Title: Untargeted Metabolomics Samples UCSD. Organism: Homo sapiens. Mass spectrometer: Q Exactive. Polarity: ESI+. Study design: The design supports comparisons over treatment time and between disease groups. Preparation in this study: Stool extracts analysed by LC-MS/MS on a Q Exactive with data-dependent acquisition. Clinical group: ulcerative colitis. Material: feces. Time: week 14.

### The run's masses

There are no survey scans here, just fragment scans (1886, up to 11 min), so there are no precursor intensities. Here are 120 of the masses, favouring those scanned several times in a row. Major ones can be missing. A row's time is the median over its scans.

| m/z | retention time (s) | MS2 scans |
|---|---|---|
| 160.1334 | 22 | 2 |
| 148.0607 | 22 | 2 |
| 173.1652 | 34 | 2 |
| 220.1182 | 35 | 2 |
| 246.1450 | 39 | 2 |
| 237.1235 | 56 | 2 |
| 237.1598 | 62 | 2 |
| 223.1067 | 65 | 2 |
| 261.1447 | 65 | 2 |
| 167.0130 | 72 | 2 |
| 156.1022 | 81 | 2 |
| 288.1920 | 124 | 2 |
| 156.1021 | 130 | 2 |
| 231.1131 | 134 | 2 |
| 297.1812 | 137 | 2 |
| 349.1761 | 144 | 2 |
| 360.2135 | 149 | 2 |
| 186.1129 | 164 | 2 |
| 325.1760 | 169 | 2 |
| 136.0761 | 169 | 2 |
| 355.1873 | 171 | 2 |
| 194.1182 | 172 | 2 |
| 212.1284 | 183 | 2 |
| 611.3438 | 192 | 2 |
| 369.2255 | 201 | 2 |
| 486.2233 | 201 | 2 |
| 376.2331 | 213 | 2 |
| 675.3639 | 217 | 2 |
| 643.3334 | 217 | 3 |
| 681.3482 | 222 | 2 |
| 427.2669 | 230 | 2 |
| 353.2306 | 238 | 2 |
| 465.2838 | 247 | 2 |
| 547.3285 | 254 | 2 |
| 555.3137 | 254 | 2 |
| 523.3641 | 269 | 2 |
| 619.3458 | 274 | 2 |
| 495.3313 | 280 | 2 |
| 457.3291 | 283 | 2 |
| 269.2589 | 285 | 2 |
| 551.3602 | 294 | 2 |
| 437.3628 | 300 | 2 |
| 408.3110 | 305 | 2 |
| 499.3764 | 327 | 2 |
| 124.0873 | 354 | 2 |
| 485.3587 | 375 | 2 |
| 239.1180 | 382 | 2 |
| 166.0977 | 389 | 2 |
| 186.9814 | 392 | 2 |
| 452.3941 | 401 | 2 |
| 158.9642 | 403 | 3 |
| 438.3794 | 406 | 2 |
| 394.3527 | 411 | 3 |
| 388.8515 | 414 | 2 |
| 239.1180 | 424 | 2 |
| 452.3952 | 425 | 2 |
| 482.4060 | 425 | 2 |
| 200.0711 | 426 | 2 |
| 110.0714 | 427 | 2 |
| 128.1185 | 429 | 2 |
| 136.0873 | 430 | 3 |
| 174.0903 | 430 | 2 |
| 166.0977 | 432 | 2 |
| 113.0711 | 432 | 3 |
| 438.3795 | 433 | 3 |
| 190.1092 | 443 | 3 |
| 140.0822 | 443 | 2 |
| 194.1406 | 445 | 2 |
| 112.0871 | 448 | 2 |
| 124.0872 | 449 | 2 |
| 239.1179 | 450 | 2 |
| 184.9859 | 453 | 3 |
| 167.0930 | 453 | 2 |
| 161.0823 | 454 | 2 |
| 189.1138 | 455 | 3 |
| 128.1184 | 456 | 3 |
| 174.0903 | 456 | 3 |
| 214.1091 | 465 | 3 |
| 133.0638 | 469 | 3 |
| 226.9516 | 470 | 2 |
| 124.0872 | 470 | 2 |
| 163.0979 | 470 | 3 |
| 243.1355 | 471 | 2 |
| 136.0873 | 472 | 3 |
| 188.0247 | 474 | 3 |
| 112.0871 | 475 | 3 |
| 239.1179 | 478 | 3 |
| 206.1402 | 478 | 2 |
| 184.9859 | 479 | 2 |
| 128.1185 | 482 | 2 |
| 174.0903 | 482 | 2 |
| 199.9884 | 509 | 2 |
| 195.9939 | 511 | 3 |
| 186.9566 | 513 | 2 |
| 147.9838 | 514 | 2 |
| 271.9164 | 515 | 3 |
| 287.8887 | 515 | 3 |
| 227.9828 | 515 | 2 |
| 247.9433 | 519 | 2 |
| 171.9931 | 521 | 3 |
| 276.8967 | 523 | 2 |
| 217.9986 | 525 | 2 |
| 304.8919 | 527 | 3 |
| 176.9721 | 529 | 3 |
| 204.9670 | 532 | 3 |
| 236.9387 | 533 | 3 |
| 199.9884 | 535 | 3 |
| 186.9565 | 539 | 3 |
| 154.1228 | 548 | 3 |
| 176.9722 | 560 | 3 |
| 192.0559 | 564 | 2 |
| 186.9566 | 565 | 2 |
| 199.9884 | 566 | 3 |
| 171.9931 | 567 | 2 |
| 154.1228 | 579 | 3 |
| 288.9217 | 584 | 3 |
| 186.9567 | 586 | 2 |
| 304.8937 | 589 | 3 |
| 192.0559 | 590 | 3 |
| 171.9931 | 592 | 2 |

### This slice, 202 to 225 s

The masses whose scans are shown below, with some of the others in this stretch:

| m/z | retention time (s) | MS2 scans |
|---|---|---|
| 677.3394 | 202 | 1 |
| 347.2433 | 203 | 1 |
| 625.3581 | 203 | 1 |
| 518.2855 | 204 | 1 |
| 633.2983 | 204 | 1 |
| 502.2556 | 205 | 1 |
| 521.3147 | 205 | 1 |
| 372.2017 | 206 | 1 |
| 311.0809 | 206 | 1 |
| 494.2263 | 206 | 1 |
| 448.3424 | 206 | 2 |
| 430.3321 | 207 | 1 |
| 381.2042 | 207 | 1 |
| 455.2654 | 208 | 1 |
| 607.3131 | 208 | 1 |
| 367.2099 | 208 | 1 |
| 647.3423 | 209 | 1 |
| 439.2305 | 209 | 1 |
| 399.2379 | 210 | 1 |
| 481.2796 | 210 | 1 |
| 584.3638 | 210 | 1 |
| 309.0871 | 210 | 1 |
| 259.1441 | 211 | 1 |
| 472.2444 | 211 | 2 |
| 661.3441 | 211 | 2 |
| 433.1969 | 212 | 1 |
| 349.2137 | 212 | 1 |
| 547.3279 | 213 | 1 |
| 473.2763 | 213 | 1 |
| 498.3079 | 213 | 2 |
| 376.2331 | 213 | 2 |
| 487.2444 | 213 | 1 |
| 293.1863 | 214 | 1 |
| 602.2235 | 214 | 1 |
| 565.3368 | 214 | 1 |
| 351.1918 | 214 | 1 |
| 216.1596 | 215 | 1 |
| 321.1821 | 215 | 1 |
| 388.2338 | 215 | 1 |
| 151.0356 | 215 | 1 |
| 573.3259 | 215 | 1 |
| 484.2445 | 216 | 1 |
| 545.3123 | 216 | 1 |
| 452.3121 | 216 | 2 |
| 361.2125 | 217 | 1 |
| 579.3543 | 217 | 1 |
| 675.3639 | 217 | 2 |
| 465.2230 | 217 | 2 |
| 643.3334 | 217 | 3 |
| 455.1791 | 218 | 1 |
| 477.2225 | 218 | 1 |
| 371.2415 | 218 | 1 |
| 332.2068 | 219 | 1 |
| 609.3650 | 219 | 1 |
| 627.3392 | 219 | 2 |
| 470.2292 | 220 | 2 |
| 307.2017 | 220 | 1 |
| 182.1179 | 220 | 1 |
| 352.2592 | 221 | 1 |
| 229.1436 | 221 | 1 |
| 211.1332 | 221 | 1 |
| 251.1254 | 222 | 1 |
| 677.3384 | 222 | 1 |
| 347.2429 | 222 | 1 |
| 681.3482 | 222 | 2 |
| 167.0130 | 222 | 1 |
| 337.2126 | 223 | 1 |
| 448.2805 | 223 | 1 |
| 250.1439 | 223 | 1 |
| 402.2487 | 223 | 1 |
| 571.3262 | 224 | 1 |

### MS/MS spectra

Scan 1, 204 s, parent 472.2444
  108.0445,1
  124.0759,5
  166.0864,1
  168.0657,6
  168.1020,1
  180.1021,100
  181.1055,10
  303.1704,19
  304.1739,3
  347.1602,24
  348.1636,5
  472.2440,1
Ranked ion formulas (unconfirmed): C25H34N3O6+, score 0.51. Top candidate: [M+H]+ of C25H33N3O6. If C25H34N3O6+: assigned product ions: 347.1602 C18H23N2O5+, 303.1704 C17H23N2O3+, 180.1021 C10H14NO2+, 168.0657 C8H10NO3+, 124.0759 C7H10NO+.

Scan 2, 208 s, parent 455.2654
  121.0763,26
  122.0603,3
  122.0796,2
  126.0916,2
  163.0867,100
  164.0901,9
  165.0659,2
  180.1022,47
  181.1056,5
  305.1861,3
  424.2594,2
Ranked ion formulas (unconfirmed): C25H35N4O4+, score 0.63. Top candidate: [M+H]+ of C25H34N4O4. If C25H35N4O4+: assigned ions: 180.1022 C10H14NO2+, 163.0867 C9H11N2O+, 121.0763 C7H9N2+.

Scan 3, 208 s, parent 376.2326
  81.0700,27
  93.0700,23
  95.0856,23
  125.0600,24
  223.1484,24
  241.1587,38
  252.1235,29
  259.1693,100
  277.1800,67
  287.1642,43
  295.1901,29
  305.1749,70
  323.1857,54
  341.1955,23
Likely formula C18H30O7 ([M+NH4]+, ion C18H34NO7+). Estimated probability 0.95.
Peak formulas, by exact mass: m/z 81.0700 C6H9+; m/z 93.0700 C7H9+; m/z 95.0856 C7H11+; m/z 125.0600 C7H9O2+; m/z 241.1587 C17H21O+; m/z 259.1693 C17H23O2+; m/z 277.1800 C17H25O3+; m/z 287.1642 C18H23O3+; m/z 295.1901 C17H27O4+; m/z 305.1749 C18H25O4+; m/z 323.1857 C18H27O5+ loss of 2 H2O + NH3; m/z 341.1955 C18H29O6+ loss of H2O + NH3

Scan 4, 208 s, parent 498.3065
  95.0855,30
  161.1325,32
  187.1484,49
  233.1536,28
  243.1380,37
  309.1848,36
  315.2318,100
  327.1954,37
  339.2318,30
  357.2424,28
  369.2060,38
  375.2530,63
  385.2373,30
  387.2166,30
Likely formula C26H40O8 ([M+NH4]+, ion C26H44NO8+). Estimated probability 0.88.
Peak formulas, by exact mass: m/z 95.0855 C7H11+; m/z 161.1325 C12H17+; m/z 187.1484 C14H19+; m/z 233.1536 C15H21O2+; m/z 243.1380 C16H19O2+; m/z 315.2318 C21H31O2+; m/z 339.2318 C23H31O2+; m/z 357.2424 C23H33O3+; m/z 369.2060 C23H29O4+; m/z 375.2530 C23H35O4+; m/z 385.2373 C24H33O4+; m/z 387.2166 C23H31O5+

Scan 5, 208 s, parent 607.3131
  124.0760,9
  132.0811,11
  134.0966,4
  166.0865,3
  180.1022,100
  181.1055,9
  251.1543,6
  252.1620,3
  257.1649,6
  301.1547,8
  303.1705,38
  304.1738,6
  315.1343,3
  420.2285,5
Likely formula C33H42N4O7 ([M+H]+, ion C33H43N4O7+). Estimated probability 0.87. Likely class: Tetrapyrroles and derivatives.
Peak formulas, by exact mass: m/z 124.0760 C7H10NO+; m/z 132.0811 C9H10N+; m/z 180.1022 C10H14NO2+; m/z 251.1543 C17H19N2+; m/z 257.1649 C16H21N2O+; m/z 301.1547 C17H21N2O3+; m/z 303.1705 C17H23N2O3+; m/z 420.2285 C25H30N3O3+

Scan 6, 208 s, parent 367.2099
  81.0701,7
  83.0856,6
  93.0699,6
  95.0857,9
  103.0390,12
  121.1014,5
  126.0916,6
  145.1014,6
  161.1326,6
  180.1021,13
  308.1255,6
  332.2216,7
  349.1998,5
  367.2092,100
Best ion formula, uncertain: C18H32NaO6+. This scan alone may not settle the call. Estimated probability 0.69.
Peak formulas, by exact mass: m/z 81.0701 C6H9+; m/z 83.0856 C6H11+; m/z 93.0699 C7H9+; m/z 95.0857 C7H11+; m/z 103.0390 C4H7O3+; m/z 121.1014 C9H13+; m/z 145.1014 C11H13+; m/z 161.1326 C12H17+; m/z 349.1998 C18H30NaO5+ loss of H2O; m/z 367.2092 C18H32NaO6+ precursor

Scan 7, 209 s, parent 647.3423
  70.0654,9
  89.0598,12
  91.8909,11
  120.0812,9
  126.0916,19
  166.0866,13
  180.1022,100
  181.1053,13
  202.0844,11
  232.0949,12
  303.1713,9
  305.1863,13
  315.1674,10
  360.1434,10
Low-mass fragments fit 166.0866 C9H12NO2+, 126.0916 C7H12NO+, 120.0812 C8H10N+, 89.0598 C4H9O2+, 70.0654 C4H8N+.

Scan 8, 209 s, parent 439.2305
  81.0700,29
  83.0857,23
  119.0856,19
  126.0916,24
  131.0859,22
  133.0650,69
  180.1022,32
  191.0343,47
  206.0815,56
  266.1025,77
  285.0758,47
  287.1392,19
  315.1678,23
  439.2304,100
Low-mass fragments fit 131.0859 C10H11+, 126.0916 C7H12NO+, 119.0856 C9H11+, 83.0857 C6H11+, 81.0700 C6H9+.

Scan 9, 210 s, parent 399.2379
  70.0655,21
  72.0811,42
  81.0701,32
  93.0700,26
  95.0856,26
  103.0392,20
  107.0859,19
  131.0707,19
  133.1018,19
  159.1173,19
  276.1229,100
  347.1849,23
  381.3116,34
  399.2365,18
Low-mass fragments fit 159.1173 C12H15+, 133.1018 C10H13+, 131.0707 C6H11O3+, 107.0859 C8H11+, 103.0392 C4H7O3+, 95.0856 C7H11+, 93.0700 C7H9+, 81.0701 C6H9+, 72.0811 C4H10N+, 70.0655 C4H8N+.

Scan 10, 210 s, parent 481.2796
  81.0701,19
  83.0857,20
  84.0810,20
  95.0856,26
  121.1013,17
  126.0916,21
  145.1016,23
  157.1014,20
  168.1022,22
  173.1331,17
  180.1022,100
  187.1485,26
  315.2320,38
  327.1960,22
Comes out with scan 4, and the two masses fit one molecule, C26H40O8, as [M+NH4]+ there and [M+H]+ here. Going by this scan only: Low-mass fragments fit 173.1331 C13H17+, 157.1014 C12H13+, 145.1016 C11H13+, 126.0916 C7H12NO+, 121.1013 C9H13+, 95.0856 C7H11+, 84.0810 C5H10N+, 83.0857 C6H11+, 81.0701 C6H9+.

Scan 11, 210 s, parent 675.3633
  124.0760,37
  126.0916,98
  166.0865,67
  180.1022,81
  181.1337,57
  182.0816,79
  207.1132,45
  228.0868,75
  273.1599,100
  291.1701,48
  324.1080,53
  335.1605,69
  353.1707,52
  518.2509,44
Low-mass fragments fit 126.0916 C7H12NO+, 124.0760 C7H10NO+.

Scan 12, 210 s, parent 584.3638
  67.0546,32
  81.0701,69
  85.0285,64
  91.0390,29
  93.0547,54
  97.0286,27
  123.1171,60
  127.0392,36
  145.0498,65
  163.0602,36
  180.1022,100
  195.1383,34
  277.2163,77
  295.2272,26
Best ion formula, uncertain: C27H54NO12+. This scan alone may not settle the call. Estimated probability 0.72.
Peak formulas, by exact mass: m/z 67.0546 C5H7+; m/z 81.0701 C6H9+; m/z 85.0285 C4H5O2+; m/z 91.0390 C3H7O3+; m/z 93.0547 C3H9O3+; m/z 97.0286 C5H5O2+; m/z 123.1171 C9H15+; m/z 127.0392 C6H7O3+; m/z 145.0498 C6H9O4+; m/z 163.0602 C6H11O5+; m/z 180.1022 C10H14NO2+; m/z 195.1383 C12H19O2+; m/z 277.2163 C18H29O2+; m/z 295.2272 C18H31O3+

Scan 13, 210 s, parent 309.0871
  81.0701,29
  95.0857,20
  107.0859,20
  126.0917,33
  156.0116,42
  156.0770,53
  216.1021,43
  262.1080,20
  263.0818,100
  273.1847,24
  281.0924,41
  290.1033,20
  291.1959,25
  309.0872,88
Best ion formula, uncertain: C17H13N2O4+.

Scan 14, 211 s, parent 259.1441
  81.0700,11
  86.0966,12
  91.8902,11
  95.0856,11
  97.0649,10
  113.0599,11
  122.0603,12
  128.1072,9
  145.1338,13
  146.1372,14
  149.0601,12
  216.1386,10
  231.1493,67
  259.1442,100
Likely formula C15H18N2O2 ([M+H]+, ion C15H19N2O2+). This scan alone may not settle the call. Estimated probability 0.77.
Ranked candidates for C15H18N2O2 [M+H]+: 3-butan-2-yl-6-[(4-hydroxyphenyl)methyl]-1H-pyrazin-2-one, CCC(C)c1ncc(Cc2ccc(O)cc2)[nH]c1=O: 42%; N-(4-hydroxy-2-methyl-3-propylquinolin-6-yl)acetamide, CCCc1c(C)nc2ccc(NC(C)=O)cc2c1O: 5%; not listed: 53%
Peak formulas, by exact mass: m/z 81.0700 C6H9+; m/z 86.0966 C5H12N+; m/z 95.0856 C7H11+; m/z 97.0649 C6H9O+; m/z 113.0599 C6H9O2+; m/z 122.0603 C7H8NO+; m/z 128.1072 C7H14NO+; m/z 149.0601 C9H9O2+; m/z 216.1386 C14H18NO+ loss of HNCO; m/z 231.1493 C14H19N2O+ loss of CO; m/z 259.1442 C15H19N2O2+ precursor

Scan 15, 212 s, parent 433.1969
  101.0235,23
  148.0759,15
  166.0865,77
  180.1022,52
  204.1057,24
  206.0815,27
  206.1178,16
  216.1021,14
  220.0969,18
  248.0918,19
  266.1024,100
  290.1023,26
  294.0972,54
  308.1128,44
Best ion formula, uncertain: C22H29N2O7+. Estimated probability 0.58.
Peak formulas, by exact mass: m/z 101.0235 C4H5O3+; m/z 148.0759 C9H10NO+; m/z 166.0865 C9H12NO2+; m/z 180.1022 C10H14NO2+; m/z 206.0815 C11H12NO3+; m/z 206.1178 C12H16NO2+; m/z 216.1021 C13H14NO2+; m/z 220.0969 C12H14NO3+; m/z 248.0918 C13H14NO4+; m/z 266.1024 C13H16NO5+; m/z 290.1023 C15H16NO5+; m/z 294.0972 C14H16NO6+; m/z 308.1128 C15H18NO6+

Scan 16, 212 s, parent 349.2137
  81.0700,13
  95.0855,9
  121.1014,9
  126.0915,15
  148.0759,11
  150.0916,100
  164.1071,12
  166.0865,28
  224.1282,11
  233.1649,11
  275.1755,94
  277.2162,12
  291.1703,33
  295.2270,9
Low-mass fragments fit 164.1071 C10H14NO+, 150.0916 C9H12NO+, 126.0915 C7H12NO+, 121.1014 C9H13+, 95.0855 C7H11+, 81.0700 C6H9+.

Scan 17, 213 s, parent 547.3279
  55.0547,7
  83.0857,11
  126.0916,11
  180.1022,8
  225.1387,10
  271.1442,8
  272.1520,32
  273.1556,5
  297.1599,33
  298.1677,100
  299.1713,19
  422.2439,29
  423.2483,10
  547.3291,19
Likely formula C32H42N4O4 ([M+H]+, ion C32H43N4O4+). This scan alone may not settle the call. Estimated probability 0.73.
Peak formulas, by exact mass: m/z 55.0547 C4H7+; m/z 83.0857 C6H11+; m/z 126.0916 C7H12NO+; m/z 180.1022 C10H14NO2+; m/z 225.1387 C15H17N2+; m/z 271.1442 C16H19N2O2+; m/z 272.1520 C16H20N2O2+•; m/z 297.1599 C18H21N2O2+; m/z 298.1677 C18H22N2O2+•; m/z 422.2439 C25H32N3O3+; m/z 547.3291 C32H43N4O4+ precursor

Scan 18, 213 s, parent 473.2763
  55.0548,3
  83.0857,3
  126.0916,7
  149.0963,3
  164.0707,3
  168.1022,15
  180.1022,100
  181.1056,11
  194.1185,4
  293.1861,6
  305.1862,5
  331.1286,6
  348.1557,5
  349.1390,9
Best ion formula, uncertain: C25H37N4O5+. Estimated probability 0.67.
Peak formulas, by exact mass: m/z 126.0916 C7H12NO+; m/z 168.1022 C9H14NO2+; m/z 180.1022 C10H14NO2+; m/z 293.1861 C16H25N2O3+; m/z 305.1862 C17H25N2O3+; m/z 331.1286 C17H19N2O5+; m/z 348.1557 C17H22N3O5+

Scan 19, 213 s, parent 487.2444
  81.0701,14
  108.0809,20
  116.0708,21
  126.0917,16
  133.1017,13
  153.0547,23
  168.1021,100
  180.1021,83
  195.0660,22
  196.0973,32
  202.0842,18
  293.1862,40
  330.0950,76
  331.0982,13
Low-mass fragments fit 153.0547 C8H9O3+, 133.1017 C10H13+, 126.0917 C7H12NO+, 116.0708 C5H10NO2+, 108.0809 C7H10N+, 81.0701 C6H9+.

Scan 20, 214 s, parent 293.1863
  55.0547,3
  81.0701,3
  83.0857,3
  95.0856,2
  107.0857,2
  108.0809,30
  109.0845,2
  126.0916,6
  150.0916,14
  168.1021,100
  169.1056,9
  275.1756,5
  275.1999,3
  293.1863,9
The ion is C16H25N2O3+. Estimated probability 0.98.
Peak formulas, by exact mass: m/z 108.0809 C7H10N+; m/z 126.0916 C7H12NO+; m/z 150.0916 C9H12NO+; m/z 168.1021 C9H14NO2+; m/z 275.1756 C16H23N2O2+ loss of H2O; m/z 293.1863 C16H25N2O3+ precursor

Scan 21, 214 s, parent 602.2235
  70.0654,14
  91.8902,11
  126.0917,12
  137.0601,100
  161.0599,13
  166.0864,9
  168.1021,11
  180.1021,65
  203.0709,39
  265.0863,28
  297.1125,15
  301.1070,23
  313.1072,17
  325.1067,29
Best ion formula, uncertain: C30H36NO12+. Estimated probability 0.60.
Peak formulas, by exact mass: m/z 137.0601 C8H9O2+; m/z 161.0599 C10H9O2+; m/z 166.0864 C9H12NO2+; m/z 168.1021 C9H14NO2+; m/z 180.1021 C10H14NO2+; m/z 203.0709 C12H11O3+; m/z 265.0863 C17H13O3+; m/z 297.1125 C18H17O4+; m/z 301.1070 C17H17O5+; m/z 313.1072 C18H17O5+; m/z 325.1067 C19H17O5+

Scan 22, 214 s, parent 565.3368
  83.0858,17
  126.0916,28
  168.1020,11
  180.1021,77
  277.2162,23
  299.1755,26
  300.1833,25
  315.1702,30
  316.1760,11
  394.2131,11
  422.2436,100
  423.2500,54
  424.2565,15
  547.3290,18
Best ion formula, uncertain: C32H45N4O5+. Estimated probability 0.77.
Peak formulas, by exact mass: m/z 83.0858 C6H11+; m/z 126.0916 C7H12NO+; m/z 168.1020 C9H14NO2+; m/z 180.1021 C10H14NO2+; m/z 277.2162 C18H29O2+; m/z 299.1755 C18H23N2O2+; m/z 300.1833 C18H24N2O2+•; m/z 315.1702 C18H23N2O3+; m/z 394.2131 C23H28N3O3+; m/z 422.2436 C25H32N3O3+; m/z 547.3290 C32H43N4O4+ loss of H2O

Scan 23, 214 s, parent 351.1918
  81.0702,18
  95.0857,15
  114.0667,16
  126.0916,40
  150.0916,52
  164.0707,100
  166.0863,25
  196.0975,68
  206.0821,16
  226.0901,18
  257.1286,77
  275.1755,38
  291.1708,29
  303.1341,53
Best ion formula, uncertain: C18H27N2O5+. Estimated probability 0.57.
Peak formulas, by exact mass: m/z 81.0702 C6H9+; m/z 95.0857 C7H11+; m/z 126.0916 C7H12NO+; m/z 150.0916 C9H12NO+; m/z 164.0707 C9H10NO2+; m/z 166.0863 C9H12NO2+; m/z 196.0975 C10H14NO3+; m/z 206.0821 C11H12NO3+; m/z 257.1286 C15H17N2O2+; m/z 275.1755 C16H23N2O2+ loss of C2H4O3; m/z 291.1708 C16H23N2O3+ loss of C2H4O2; m/z 303.1341 C16H19N2O4+

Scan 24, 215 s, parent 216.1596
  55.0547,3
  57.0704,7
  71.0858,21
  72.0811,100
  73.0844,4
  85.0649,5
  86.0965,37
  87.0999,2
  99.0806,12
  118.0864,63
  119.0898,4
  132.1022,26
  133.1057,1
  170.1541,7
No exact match. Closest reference: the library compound, CCCCCCCCC(=O)NC(CCC)C(=O)O ([M+H]+ 258.2064), shifted by -42.0470 (-C3H6). Ion C11H22NO3+, neutral C11H21NO3. Most simply C3H6 fewer (shorter chain), position undetermined. Treat the relationship as a lead only.
Peak formulas, by exact mass: m/z 55.0547 C4H7+; m/z 57.0704 C4H9+; m/z 71.0858 C5H11+; m/z 72.0811 C4H10N+; m/z 85.0649 C5H9O+; m/z 86.0965 C5H12N+; m/z 99.0806 C6H11O+; m/z 118.0864 C5H12NO2+ loss of C6H10O; m/z 132.1022 C6H14NO2+ loss of C5H8O; m/z 170.1541 C10H20NO+ loss of CH2O2

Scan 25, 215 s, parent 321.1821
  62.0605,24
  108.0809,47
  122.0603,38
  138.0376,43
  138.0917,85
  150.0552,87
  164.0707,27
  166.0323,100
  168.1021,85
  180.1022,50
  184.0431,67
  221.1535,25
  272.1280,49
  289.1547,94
Low-mass fragments fit 138.0917 C8H12NO+, 122.0603 C7H8NO+, 108.0809 C7H10N+, 62.0605 C2H8NO+.

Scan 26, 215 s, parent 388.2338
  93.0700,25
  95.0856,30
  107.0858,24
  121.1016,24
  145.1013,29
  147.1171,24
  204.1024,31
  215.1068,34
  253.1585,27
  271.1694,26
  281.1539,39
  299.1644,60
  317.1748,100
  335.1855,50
Ranked ion formulas (unconfirmed): C19H34NO7+, score 0.52. If C19H34NO7+: fragments: 335.1855 C19H27O5+, 317.1748 C19H25O4+, 299.1644 C19H23O3+, 271.1694 C18H23O2+, 253.1585 C18H21O+, 204.1024 C12H14NO2+, 147.1171 C11H15+, 145.1013 C11H13+, 121.1016 C9H13+, 107.0858 C8H11+, 95.0856 C7H11+, 93.0700 C7H9+.

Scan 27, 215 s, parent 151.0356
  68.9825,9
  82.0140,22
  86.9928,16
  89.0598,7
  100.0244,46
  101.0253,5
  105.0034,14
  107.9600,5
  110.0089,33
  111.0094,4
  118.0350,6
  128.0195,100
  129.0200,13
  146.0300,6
Likely magnesium adduct ion: MgC5H7N2O2+. Estimated probability 0.79.

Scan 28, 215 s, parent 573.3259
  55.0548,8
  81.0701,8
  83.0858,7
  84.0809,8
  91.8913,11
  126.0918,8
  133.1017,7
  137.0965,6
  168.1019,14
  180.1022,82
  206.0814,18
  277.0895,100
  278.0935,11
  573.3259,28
Low-mass fragments fit 137.0965 C9H13O+, 133.1017 C10H13+, 126.0918 C7H12NO+, 84.0809 C5H10N+, 83.0858 C6H11+, 81.0701 C6H9+, 55.0548 C4H7+.

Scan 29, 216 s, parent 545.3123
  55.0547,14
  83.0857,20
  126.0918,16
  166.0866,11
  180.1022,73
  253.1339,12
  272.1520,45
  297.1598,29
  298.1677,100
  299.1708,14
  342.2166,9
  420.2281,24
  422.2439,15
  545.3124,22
Ranked ion formulas (unconfirmed): C32H41N4O4+, score 0.18. Low-mass fragments fit 166.0866 C9H12NO2+, 126.0918 C7H12NO+, 83.0857 C6H11+, 55.0547 C4H7+.

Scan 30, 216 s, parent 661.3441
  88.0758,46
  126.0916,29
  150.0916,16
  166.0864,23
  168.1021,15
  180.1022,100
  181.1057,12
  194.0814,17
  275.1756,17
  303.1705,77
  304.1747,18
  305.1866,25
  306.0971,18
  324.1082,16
Best ion formula, uncertain: C33H49N4O10+. This ion alone may not settle the call. Estimated probability 0.62.
Peak formulas, by exact mass: m/z 88.0758 C4H10NO+; m/z 126.0916 C7H12NO+; m/z 150.0916 C9H12NO+; m/z 166.0864 C9H12NO2+; m/z 168.1021 C9H14NO2+; m/z 180.1022 C10H14NO2+; m/z 194.0814 C10H12NO3+; m/z 275.1756 C16H23N2O2+; m/z 303.1705 C17H23N2O3+; m/z 305.1866 C17H25N2O3+; m/z 306.0971 C15H16NO6+; m/z 324.1082 C15H18NO7+

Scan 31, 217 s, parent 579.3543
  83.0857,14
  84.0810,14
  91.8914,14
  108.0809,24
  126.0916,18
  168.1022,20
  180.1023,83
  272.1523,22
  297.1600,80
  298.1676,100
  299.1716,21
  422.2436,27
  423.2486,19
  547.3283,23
Best ion formula, uncertain: C33H47N4O5+. Estimated probability 0.63.
Peak formulas, by exact mass: m/z 83.0857 C6H11+; m/z 84.0810 C5H10N+; m/z 108.0809 C7H10N+; m/z 126.0916 C7H12NO+; m/z 168.1022 C9H14NO2+; m/z 180.1023 C10H14NO2+; m/z 272.1523 C16H20N2O2+•; m/z 297.1600 C18H21N2O2+; m/z 298.1676 C18H22N2O2+•; m/z 422.2436 C25H32N3O3+; m/z 547.3283 C32H43N4O4+ loss of CH4O

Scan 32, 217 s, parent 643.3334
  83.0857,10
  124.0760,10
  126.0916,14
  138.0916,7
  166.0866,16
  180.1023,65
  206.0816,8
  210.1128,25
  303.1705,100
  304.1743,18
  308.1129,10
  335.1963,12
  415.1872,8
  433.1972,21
Likely formula C33H46N4O9 ([M+H]+, ion C33H47N4O9+). This scan alone may not settle the call. Estimated probability 0.76.
Peak formulas, by exact mass: m/z 83.0857 C6H11+; m/z 124.0760 C7H10NO+; m/z 126.0916 C7H12NO+; m/z 138.0916 C8H12NO+; m/z 166.0866 C9H12NO2+; m/z 180.1023 C10H14NO2+; m/z 206.0816 C11H12NO3+; m/z 210.1128 C11H16NO3+; m/z 303.1705 C17H23N2O3+; m/z 308.1129 C15H18NO6+; m/z 335.1963 C18H27N2O4+; m/z 415.1872 C22H27N2O6+; m/z 433.1972 C22H29N2O7+

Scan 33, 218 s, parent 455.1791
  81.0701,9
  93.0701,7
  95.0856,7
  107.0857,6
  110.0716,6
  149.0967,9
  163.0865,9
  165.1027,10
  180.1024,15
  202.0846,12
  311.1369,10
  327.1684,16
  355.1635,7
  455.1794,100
Likely formula C22H28N2O7 ([M+Na]+, ion C22H28N2NaO7+). Estimated probability 0.77.
Peak formulas, by exact mass: m/z 81.0701 C6H9+; m/z 93.0701 C7H9+; m/z 95.0856 C7H11+; m/z 107.0857 C8H11+; m/z 149.0967 C10H13O+; m/z 163.0865 C9H11N2O+; m/z 165.1027 C9H13N2O+; m/z 180.1024 C10H14NO2+; m/z 202.0846 C10H13NNaO2+; m/z 311.1369 C16H20N2NaO3+; m/z 327.1684 C17H24N2NaO3+; m/z 355.1635 C18H24N2NaO4+; m/z 455.1794 C22H28N2NaO7+ precursor

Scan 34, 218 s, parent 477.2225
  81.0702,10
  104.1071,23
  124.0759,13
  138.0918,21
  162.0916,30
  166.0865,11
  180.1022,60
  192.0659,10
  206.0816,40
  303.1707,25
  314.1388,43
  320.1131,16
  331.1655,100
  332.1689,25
Precursor loses C6H10O4 to 331.1655. Low-mass fragments fit 138.0918 C8H12NO+, 124.0759 C7H10NO+, 104.1071 C5H14NO+, 81.0702 C6H9+.

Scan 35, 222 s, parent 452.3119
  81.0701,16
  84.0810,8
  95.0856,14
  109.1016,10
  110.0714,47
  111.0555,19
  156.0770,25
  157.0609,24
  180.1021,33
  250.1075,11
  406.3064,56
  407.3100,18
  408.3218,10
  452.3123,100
Likely formula C24H41N3O5 ([M+H]+, ion C24H42N3O5+). Estimated probability 0.79.
Ranked candidates for C24H41N3O5 [M+H]+: O=C(CCCCCCCC1OC1CCCCCCCCO)NC(Cc1cnc[nH]1)C(=O)O (in silico): 8%; O=C(O)CCCCCCCCCCCCCCCCC(=O)NC(Cc1cnc[nH]1)C(=O)O (in silico): 8%; not listed: 84%
Peak formulas, by exact mass: m/z 81.0701 C6H9+; m/z 84.0810 C5H10N+; m/z 95.0856 C7H11+; m/z 109.1016 C8H13+; m/z 110.0714 C5H8N3+; m/z 111.0555 C5H7N2O+; m/z 156.0770 C6H10N3O2+; m/z 157.0609 C6H9N2O3+; m/z 180.1021 C10H14NO2+; m/z 250.1075 C13H16NO4+; m/z 406.3064 C23H40N3O3+ loss of CH2O2; m/z 408.3218 C23H42N3O3+ loss of CO2; m/z 452.3123 C24H42N3O5+ precursor

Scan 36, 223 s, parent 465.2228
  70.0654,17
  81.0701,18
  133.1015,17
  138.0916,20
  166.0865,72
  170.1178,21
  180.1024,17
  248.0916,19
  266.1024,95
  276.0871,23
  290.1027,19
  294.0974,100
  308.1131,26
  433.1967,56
Ranked ion formulas (unconfirmed): C23H33N2O8+, score 0.26. Precursor loses CH4O to 433.1967. Low-mass fragments fit 170.1178 C9H16NO2+, 138.0916 C8H12NO+, 133.1015 C10H13+, 81.0701 C6H9+, 70.0654 C4H8N+.

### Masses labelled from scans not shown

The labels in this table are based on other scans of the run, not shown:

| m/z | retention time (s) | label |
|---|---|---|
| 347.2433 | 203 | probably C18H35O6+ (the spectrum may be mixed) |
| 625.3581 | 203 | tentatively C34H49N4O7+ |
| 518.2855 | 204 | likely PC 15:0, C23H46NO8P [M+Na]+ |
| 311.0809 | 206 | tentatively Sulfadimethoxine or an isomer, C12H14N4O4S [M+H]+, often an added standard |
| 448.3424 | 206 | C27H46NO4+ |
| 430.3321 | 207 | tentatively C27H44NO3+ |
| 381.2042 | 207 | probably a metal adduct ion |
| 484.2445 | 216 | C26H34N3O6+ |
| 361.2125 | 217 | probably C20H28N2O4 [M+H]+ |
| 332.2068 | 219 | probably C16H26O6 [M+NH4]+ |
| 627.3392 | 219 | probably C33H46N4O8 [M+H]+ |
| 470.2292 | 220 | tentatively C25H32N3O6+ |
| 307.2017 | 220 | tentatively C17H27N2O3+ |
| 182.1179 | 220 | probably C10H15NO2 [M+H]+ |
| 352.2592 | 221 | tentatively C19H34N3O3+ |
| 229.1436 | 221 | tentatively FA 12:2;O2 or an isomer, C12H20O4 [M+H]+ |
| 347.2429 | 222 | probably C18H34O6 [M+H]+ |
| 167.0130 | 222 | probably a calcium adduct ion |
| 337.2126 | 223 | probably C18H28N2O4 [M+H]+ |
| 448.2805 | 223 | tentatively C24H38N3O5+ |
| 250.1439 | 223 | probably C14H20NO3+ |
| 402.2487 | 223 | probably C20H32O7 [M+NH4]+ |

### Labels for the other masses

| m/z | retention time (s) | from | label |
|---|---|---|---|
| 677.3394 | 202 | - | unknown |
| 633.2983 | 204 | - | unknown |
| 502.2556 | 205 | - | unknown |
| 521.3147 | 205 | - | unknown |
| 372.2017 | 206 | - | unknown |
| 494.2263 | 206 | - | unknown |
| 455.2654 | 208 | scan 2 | unknown |
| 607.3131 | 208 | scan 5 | probably C33H42N4O7 [M+H]+ |
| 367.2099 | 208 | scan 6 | tentatively C18H32NaO6+ |
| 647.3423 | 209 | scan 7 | unknown |
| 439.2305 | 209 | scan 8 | unknown |
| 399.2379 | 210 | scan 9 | unknown |
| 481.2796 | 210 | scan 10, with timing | probably [M+H]+ of the molecule that gives 498.3079 (C26H40O8) |
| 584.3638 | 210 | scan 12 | tentatively C27H54NO12+ |
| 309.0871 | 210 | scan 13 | tentatively C17H13N2O4+ |
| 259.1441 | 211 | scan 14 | probably C15H18N2O2 [M+H]+ |
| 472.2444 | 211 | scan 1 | unknown |
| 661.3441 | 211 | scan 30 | tentatively C33H49N4O10+ |
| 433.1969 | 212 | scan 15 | tentatively C22H29N2O7+ |
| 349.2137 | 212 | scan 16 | unknown |
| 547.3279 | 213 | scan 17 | probably C32H42N4O4 [M+H]+ |
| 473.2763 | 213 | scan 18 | tentatively C25H37N4O5+ |
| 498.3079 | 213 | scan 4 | probably C26H40O8 [M+NH4]+ |
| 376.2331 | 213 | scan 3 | probably C18H30O7 [M+NH4]+ |
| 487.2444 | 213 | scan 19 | unknown |
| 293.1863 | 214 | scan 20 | C16H25N2O3+ |
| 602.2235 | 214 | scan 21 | tentatively C30H36NO12+ |
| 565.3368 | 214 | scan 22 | tentatively C32H45N4O5+ |
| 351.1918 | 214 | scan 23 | tentatively C18H27N2O5+ |
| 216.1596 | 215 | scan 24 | probably C11H21NO3 [M+H]+ |
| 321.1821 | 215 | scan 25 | unknown |
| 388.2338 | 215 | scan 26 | unknown |
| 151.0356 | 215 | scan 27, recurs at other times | probably a magnesium adduct ion (perhaps background, or a peak's tail) |
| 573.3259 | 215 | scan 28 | unknown |
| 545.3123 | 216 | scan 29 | unknown |
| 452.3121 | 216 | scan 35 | probably C24H41N3O5 [M+H]+ |
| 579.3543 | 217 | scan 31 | tentatively C33H47N4O5+ |
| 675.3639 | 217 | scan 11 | unknown |
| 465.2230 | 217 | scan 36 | unknown |
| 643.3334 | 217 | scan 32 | probably C33H46N4O9 [M+H]+ |
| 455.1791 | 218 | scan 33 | probably C22H28N2O7 [M+Na]+ |
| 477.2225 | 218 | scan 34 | unknown |
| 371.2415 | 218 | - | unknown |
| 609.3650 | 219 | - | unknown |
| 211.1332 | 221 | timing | probably [M+H-H2O]+ of the molecule that gives 229.1436 (tentatively FA 12:2;O2 or an isomer) |
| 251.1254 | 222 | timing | probably [M+Na]+ of the molecule that gives 229.1436 (tentatively FA 12:2;O2 or an isomer) |
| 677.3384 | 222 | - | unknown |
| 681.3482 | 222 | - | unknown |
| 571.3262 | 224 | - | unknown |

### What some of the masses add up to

- At 213 s, 2 masses probably come from one molecule, C26H40O8: 498.3079 [M+NH4]+ and 481.2796 [M+H]+.
- At 221 s, 3 masses probably come from one molecule, tentatively FA 12:2;O2 or an isomer (C12H20O4): 229.1436 [M+H]+, 251.1254 [M+Na]+ and 211.1332 [M+H-H2O]+.